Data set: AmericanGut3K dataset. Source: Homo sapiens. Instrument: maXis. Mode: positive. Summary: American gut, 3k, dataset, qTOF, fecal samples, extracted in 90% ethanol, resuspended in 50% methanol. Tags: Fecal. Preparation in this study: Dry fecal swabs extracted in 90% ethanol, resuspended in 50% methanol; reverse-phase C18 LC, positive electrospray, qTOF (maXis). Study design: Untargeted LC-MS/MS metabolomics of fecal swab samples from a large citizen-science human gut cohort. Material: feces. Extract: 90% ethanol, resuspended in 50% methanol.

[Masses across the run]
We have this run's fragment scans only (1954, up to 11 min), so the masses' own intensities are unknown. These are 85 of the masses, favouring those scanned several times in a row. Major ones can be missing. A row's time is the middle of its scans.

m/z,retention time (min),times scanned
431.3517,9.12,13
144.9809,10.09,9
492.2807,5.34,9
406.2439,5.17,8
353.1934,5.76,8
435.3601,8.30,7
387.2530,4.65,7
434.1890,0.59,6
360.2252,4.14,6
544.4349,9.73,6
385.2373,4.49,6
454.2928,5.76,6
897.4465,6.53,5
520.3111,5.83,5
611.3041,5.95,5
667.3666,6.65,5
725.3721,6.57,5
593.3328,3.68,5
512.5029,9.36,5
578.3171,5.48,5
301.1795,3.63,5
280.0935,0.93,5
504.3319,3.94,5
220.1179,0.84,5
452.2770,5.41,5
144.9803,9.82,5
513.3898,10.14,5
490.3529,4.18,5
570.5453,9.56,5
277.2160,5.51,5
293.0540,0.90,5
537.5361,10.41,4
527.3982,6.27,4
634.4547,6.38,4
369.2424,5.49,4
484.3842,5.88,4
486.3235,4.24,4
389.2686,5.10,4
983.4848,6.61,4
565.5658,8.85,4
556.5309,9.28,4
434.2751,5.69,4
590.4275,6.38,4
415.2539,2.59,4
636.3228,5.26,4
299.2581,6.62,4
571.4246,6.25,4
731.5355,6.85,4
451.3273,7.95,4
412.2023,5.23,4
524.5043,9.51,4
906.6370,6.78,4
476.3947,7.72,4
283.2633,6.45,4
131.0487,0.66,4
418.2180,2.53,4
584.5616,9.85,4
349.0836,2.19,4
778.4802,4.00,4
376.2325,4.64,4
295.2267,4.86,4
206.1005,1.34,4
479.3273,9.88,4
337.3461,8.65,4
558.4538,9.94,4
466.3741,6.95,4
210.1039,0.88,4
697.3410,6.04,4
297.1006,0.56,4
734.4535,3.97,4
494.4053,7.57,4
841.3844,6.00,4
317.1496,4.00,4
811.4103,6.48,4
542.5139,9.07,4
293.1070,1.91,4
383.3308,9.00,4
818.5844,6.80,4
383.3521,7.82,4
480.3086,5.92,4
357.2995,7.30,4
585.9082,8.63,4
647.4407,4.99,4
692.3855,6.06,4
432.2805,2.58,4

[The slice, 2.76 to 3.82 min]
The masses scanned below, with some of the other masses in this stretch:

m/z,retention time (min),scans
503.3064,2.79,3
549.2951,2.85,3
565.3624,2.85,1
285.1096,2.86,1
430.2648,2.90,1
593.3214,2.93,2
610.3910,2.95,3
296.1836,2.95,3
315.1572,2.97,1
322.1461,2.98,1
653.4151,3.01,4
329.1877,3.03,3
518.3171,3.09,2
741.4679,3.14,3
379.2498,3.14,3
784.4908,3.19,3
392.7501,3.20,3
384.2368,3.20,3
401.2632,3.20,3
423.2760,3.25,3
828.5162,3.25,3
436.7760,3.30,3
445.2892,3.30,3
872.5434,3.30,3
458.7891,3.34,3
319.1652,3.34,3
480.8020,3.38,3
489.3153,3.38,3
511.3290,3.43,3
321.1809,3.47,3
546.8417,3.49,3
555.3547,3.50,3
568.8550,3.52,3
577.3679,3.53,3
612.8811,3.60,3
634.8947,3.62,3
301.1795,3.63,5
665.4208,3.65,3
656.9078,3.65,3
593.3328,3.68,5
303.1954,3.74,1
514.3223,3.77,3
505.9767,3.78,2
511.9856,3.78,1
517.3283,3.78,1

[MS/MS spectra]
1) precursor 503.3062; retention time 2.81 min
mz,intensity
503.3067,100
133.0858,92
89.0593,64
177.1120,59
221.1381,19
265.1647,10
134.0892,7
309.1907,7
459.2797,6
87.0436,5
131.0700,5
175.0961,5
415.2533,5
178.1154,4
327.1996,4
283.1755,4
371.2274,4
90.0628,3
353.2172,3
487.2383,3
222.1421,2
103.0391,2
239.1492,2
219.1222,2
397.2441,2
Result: undecaethylene glycol, C22H46O12, [M+H]+, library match (level 2). SMILES OCCOCCOCCOCCOCCOCCOCCOCCOCCOCCOCCO.
Peak assignments:
  87.0436 = C4H7O2+
  89.0593 = C4H9O2+
  131.0700 = C6H11O3+
  175.0961 = C8H15O4+
  221.1381 = C10H21O5+
  239.1492 = C10H23O6+
  265.1647 = C12H25O6+
  283.1755 = C12H27O7+
  327.1996 = C14H31O8+ (loss of C8H16O4)
  503.3067 = C22H47O12+ (precursor)

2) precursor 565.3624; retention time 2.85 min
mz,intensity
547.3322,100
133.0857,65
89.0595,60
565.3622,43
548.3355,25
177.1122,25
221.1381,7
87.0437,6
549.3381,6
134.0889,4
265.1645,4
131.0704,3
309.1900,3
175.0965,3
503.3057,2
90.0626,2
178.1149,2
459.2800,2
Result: Fragments with one fitting formula: 89.0595 C4H9O2+, 87.0437 C4H7O2+.

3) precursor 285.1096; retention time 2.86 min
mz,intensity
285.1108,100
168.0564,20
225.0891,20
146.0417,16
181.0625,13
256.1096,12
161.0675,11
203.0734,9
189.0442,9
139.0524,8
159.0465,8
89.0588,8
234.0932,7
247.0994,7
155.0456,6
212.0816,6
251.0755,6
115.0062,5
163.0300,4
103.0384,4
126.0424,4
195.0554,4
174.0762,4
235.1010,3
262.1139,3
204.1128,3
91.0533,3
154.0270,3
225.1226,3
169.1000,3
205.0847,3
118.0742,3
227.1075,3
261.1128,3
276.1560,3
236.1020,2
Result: Best ion formula, uncertain: C15H18NaO4+. A better scan would help confirm this.

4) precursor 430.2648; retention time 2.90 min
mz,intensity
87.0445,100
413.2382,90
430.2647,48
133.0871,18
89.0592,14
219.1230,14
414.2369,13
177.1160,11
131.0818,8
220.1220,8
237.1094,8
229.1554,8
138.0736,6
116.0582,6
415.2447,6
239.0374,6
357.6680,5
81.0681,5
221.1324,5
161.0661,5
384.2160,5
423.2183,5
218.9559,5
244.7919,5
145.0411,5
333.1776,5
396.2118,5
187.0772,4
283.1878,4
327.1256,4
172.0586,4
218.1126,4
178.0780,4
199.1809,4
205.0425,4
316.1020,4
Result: Best ion formula, uncertain: C18H40NO10+. Another ion of the same compound would help confirm this. Confidence 0.80.
Peak assignments:
  87.0445 = C4H7O2+
  89.0592 = C4H9O2+
  219.1230 = C10H19O5+
  221.1324 = C17H17+
  413.2382 = C18H37O10+ (loss of NH3)
  430.2647 = C18H40NO10+ (precursor)

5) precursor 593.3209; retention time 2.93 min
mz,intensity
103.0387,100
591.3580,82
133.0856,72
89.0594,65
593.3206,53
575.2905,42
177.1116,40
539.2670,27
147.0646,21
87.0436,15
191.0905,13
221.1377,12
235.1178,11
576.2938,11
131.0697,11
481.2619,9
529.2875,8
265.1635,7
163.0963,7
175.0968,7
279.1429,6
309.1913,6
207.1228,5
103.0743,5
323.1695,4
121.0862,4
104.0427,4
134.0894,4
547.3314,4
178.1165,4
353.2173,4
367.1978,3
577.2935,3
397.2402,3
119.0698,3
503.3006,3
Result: Fragments with one fitting formula: 103.0387 C4H7O3+, 89.0594 C4H9O2+, 87.0436 C4H7O2+.

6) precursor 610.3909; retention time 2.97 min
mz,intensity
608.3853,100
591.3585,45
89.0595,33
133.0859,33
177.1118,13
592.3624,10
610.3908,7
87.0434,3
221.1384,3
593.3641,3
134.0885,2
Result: Fragments with one fitting formula: 89.0595 C4H9O2+.

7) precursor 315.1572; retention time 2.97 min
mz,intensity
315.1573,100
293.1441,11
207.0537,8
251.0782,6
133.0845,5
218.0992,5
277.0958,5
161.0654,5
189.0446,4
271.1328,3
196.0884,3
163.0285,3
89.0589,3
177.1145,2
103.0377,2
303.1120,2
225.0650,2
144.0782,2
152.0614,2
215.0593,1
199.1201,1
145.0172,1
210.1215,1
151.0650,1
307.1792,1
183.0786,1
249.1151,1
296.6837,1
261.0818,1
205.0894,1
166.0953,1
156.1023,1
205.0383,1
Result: Best ion formula, uncertain: C19H23O4+. A better scan would help confirm this.

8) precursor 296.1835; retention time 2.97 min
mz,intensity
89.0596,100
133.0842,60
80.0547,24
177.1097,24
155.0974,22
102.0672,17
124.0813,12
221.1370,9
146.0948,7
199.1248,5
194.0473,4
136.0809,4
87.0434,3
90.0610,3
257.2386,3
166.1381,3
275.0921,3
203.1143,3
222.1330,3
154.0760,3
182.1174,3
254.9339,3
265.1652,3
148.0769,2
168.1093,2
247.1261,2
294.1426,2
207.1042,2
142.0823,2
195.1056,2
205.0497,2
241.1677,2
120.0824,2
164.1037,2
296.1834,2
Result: Best ion formula, uncertain: C16H26NO4+. A better scan would help confirm this. Some main peaks are unassigned, so the spectrum may be mixed.

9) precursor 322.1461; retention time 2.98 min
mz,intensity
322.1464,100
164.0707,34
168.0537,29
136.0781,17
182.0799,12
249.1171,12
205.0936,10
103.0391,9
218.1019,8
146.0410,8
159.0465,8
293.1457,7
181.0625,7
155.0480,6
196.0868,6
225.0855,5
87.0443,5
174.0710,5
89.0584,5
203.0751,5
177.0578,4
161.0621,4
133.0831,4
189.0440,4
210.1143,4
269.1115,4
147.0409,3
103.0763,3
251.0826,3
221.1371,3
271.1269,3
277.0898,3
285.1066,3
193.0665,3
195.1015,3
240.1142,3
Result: Fragments with one fitting formula: 103.0391 C4H7O3+, 87.0443 C4H7O2+.

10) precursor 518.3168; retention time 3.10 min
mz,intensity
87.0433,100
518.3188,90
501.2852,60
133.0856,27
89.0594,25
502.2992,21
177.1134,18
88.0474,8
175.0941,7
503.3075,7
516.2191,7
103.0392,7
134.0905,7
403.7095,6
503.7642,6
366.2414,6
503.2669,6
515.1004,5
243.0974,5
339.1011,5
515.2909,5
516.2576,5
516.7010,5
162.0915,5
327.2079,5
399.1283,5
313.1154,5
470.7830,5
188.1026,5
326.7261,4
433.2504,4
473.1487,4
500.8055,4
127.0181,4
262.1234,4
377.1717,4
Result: C22H48NO12+; most likely C22H44O12 as [M+NH4]+. No structure assigned. Confidence 0.91.
Candidates for C22H44O12 [M+NH4]+, with the chance of each:
  CC(=O)OCCOCCOCCOCCOCCOCCOCCOCCOCCOCCO (in silico) (11%)
  COC(=O)CCOCCOCCOCCOCCOCCOCCOCCOCCOCCO (8%)
  other (81%)
Peak assignments:
  87.0433 = C4H7O2+
  89.0594 = C4H9O2+
  103.0392 = C4H7O3+
  162.0915 = C10H12NO+
  262.1234 = C18H16NO+
  518.3188 = C22H48NO12+ (precursor)

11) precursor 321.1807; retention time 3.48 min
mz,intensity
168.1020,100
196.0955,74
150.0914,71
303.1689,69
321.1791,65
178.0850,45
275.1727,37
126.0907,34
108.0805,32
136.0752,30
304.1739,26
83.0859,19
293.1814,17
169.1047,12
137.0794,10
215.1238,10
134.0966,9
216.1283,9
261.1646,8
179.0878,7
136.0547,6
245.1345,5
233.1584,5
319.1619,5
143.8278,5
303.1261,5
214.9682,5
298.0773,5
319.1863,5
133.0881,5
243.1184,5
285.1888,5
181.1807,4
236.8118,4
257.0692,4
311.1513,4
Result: C17H25N2O4+; most likely C17H24N2O4 as [M+H]+. No structure assigned. Confidence 0.89.
Peak assignments:
  83.0859 = C6H11+
  108.0805 = C7H10N+
  126.0907 = C7H12NO+ (loss of C10H13NO3)
  134.0966 = C9H12N+ (loss of C8H13NO4)
  136.0752 = C8H10NO+ (loss of C9H15NO3)
  150.0914 = C9H12NO+ (loss of C8H13NO3)
  168.1020 = C9H14NO2+ (loss of C8H11NO2)
  178.0850 = C10H12NO2+ (loss of C7H13NO2)
  196.0955 = C10H14NO3+ (loss of C7H11NO)
  303.1689 = C17H23N2O3+ (loss of H2O)
  321.1791 = C17H25N2O4+ (precursor)

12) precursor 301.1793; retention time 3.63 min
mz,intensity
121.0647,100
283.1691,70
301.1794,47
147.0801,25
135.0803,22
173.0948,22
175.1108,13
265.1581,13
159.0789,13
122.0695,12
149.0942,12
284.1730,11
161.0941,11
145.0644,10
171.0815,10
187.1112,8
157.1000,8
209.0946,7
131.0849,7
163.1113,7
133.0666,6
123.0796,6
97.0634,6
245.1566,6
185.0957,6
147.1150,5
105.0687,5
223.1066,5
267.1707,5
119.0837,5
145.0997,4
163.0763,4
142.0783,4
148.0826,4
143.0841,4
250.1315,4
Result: Composition C19H25O3+; not identified further. Confidence 1.00. Likely class: Steroids and steroid derivatives.
Peak assignments:
  105.0687 = C8H9+ (loss of C11H16O3)
  121.0647 = C8H9O+ (loss of C11H16O2)
  123.0796 = C8H11O+ (loss of C11H14O2)
  131.0849 = C10H11+ (loss of C9H14O3)
  135.0803 = C9H11O+ (loss of C10H14O2)
  145.0644 = C10H9O+ (loss of C9H16O2)
  147.0801 = C10H11O+ (loss of C9H14O2)
  157.1000 = C12H13+ (loss of C7H12O3)
  163.1113 = C11H15O+ (loss of C8H10O2)
  173.0948 = C12H13O+ (loss of C7H12O2)
  175.1108 = C12H15O+ (loss of C7H10O2)
  185.0957 = C13H13O+ (loss of C6H12O2)
  187.1112 = C13H15O+ (loss of C6H10O2)
  265.1581 = C19H21O+ (loss of 2 H2O)
  283.1691 = C19H23O2+ (loss of H2O)
  301.1794 = C19H25O3+ (precursor)

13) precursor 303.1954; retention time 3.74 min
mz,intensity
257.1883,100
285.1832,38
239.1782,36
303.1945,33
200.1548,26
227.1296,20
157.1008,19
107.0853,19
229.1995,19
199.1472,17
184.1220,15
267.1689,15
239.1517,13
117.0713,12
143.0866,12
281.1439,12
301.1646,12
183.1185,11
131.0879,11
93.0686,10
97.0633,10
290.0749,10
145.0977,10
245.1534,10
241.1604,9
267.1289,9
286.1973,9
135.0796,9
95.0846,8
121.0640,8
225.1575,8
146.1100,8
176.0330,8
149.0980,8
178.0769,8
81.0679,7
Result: Composition C19H27O3+; not identified further. Confidence 1.00.
Peak assignments:
  93.0686 = C7H9+
  95.0846 = C7H11+
  107.0853 = C8H11+ (loss of C11H16O3)
  121.0640 = C8H9O+ (loss of C11H18O2)
  135.0796 = C9H11O+ (loss of C10H16O2)
  157.1008 = C12H13+ (loss of C7H14O3)
  199.1472 = C15H19+ (loss of C4H8O3)
  200.1548 = C15H20+•
  239.1782 = C18H23+ (loss of CH2O2 + H2O)
  245.1534 = C16H21O2+ (loss of C3H6O)
  257.1883 = C18H25O+ (loss of CH2O2)
  285.1832 = C19H25O2+ (loss of H2O)
  303.1945 = C19H27O3+ (precursor)

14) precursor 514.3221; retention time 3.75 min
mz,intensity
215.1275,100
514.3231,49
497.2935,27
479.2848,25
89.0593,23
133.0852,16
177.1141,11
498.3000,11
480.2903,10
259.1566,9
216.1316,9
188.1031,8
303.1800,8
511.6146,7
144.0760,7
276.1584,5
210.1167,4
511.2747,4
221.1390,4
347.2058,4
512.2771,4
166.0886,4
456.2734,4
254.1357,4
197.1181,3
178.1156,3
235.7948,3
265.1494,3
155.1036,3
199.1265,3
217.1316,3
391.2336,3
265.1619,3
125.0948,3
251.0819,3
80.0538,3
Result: C23H48NO11+; most likely C23H44O11 as [M+NH4]+. No structure assigned. Confidence 0.94.
Candidates for C23H44O11 [M+NH4]+, with the chance of each:
  O=C(O)CCCCCCCC(=O)OCCOCCOCCOCCOCCOCCOCCO (in silico) (20%)
  other (80%)
Peak assignments:
  89.0593 = C4H9O2+
  215.1275 = C11H19O4+
  221.1390 = C10H21O5+
  276.1584 = C16H22NO3+
  479.2848 = C23H43O10+ (loss of H2O + NH3)
  497.2935 = C23H45O11+ (loss of NH3)
  514.3231 = C23H48NO11+ (precursor)

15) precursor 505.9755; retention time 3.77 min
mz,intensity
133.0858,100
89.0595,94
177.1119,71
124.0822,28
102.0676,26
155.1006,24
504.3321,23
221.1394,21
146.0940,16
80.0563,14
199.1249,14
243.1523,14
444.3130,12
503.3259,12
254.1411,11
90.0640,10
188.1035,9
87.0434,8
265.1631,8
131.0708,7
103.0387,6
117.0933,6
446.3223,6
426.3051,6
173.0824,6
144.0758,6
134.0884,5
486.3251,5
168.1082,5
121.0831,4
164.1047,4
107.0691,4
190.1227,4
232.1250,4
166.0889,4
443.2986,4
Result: Fragments with one fitting formula: 144.0758 C5H10N3O2+, 131.0708 C6H11O3+, 103.0387 C4H7O3+, 89.0595 C4H9O2+, 87.0434 C4H7O2+.

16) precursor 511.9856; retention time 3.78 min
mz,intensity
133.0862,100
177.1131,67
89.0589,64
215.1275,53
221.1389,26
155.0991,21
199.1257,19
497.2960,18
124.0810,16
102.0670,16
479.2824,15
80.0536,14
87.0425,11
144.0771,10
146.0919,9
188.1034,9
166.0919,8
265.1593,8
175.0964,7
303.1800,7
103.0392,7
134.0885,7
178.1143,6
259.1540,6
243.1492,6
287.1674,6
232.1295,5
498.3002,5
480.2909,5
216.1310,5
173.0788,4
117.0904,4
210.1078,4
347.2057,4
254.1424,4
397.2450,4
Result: Fragments with one fitting formula: 146.0919 C5H12N3O2+, 103.0392 C4H7O3+, 89.0589 C4H9O2+.

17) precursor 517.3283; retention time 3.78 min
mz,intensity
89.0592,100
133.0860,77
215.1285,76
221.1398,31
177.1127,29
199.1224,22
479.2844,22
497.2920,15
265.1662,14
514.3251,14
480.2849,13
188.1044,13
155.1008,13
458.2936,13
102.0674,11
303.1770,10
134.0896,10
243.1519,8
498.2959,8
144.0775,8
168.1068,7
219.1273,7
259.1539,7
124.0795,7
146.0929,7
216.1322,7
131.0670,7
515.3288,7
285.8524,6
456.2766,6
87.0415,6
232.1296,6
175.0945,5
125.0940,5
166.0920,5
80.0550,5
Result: Best ion formula, uncertain: C27H50O7P+. A better scan would help confirm this. Confidence 0.78.
Peak assignments:
  215.1285 = C11H19O4+

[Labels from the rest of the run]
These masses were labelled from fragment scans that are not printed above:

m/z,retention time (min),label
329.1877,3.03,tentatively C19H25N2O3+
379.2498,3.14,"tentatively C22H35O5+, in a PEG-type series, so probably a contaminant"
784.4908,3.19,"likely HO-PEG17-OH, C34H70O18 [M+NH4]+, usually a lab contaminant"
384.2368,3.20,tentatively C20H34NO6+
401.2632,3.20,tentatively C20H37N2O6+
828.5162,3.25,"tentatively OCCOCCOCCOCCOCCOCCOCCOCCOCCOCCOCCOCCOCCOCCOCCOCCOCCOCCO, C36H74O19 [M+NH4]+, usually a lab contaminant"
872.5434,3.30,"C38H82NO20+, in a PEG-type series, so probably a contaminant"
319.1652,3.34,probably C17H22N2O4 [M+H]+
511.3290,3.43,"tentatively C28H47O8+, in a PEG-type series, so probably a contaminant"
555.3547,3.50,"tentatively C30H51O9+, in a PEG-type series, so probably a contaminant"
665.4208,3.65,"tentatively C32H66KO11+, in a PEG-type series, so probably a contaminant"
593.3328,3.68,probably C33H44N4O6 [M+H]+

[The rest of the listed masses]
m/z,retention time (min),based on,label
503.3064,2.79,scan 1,"putatively undecaethylene glycol, C22H46O12 [M+H]+, usually a lab contaminant"
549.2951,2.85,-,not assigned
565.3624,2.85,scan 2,not assigned
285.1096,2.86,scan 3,"tentatively C15H18NaO4+, in a PEG-type series, so probably a contaminant"
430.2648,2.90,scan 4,tentatively C18H40NO10+
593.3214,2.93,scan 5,not assigned
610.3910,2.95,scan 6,not assigned
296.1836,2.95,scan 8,tentatively C16H26NO4+ (the spectrum may be mixed)
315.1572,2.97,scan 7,tentatively C19H23O4+
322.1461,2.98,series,"probably an ethoxylated polymer, one of a series with steps of C2H4O"
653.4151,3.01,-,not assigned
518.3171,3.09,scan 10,probably C22H44O12 [M+NH4]+
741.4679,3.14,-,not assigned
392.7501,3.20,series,"probably an ethoxylated polymer, one of a series with steps of C2H4O"
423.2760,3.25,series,"probably an ethoxylated polymer, one of a series with steps of C2H4O"
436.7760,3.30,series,"probably an ethoxylated polymer, one of a series with steps of C2H4O"
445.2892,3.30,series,"probably an ethoxylated polymer, one of a series with steps of C2H4O"
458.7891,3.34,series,"probably an ethoxylated polymer, one of a series with steps of C2H4O"
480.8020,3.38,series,"probably an ethoxylated polymer, one of a series with steps of C2H4O"
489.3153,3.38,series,"probably an ethoxylated polymer, one of a series with steps of C2H4O"
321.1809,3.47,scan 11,probably C17H24N2O4 [M+H]+
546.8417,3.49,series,"probably an ethoxylated polymer, one of a series with steps of C2H4O"
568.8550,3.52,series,"probably an ethoxylated polymer, one of a series with steps of C2H4O"
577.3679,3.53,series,"probably an ethoxylated polymer, one of a series with steps of C2H4O"
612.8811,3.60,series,"probably an ethoxylated polymer, one of a series with steps of C2H4O"
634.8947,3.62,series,"probably an ethoxylated polymer, one of a series with steps of C2H4O"
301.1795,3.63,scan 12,C19H25O3+
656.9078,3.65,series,"probably an ethoxylated polymer, one of a series with steps of C2H4O"
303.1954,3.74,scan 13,C19H27O3+
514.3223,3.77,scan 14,probably C23H44O11 [M+NH4]+
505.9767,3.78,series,"probably an ethoxylated polymer, one of a series with steps of C2H4O"
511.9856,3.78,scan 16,not assigned
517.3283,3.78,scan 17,tentatively C27H50O7P+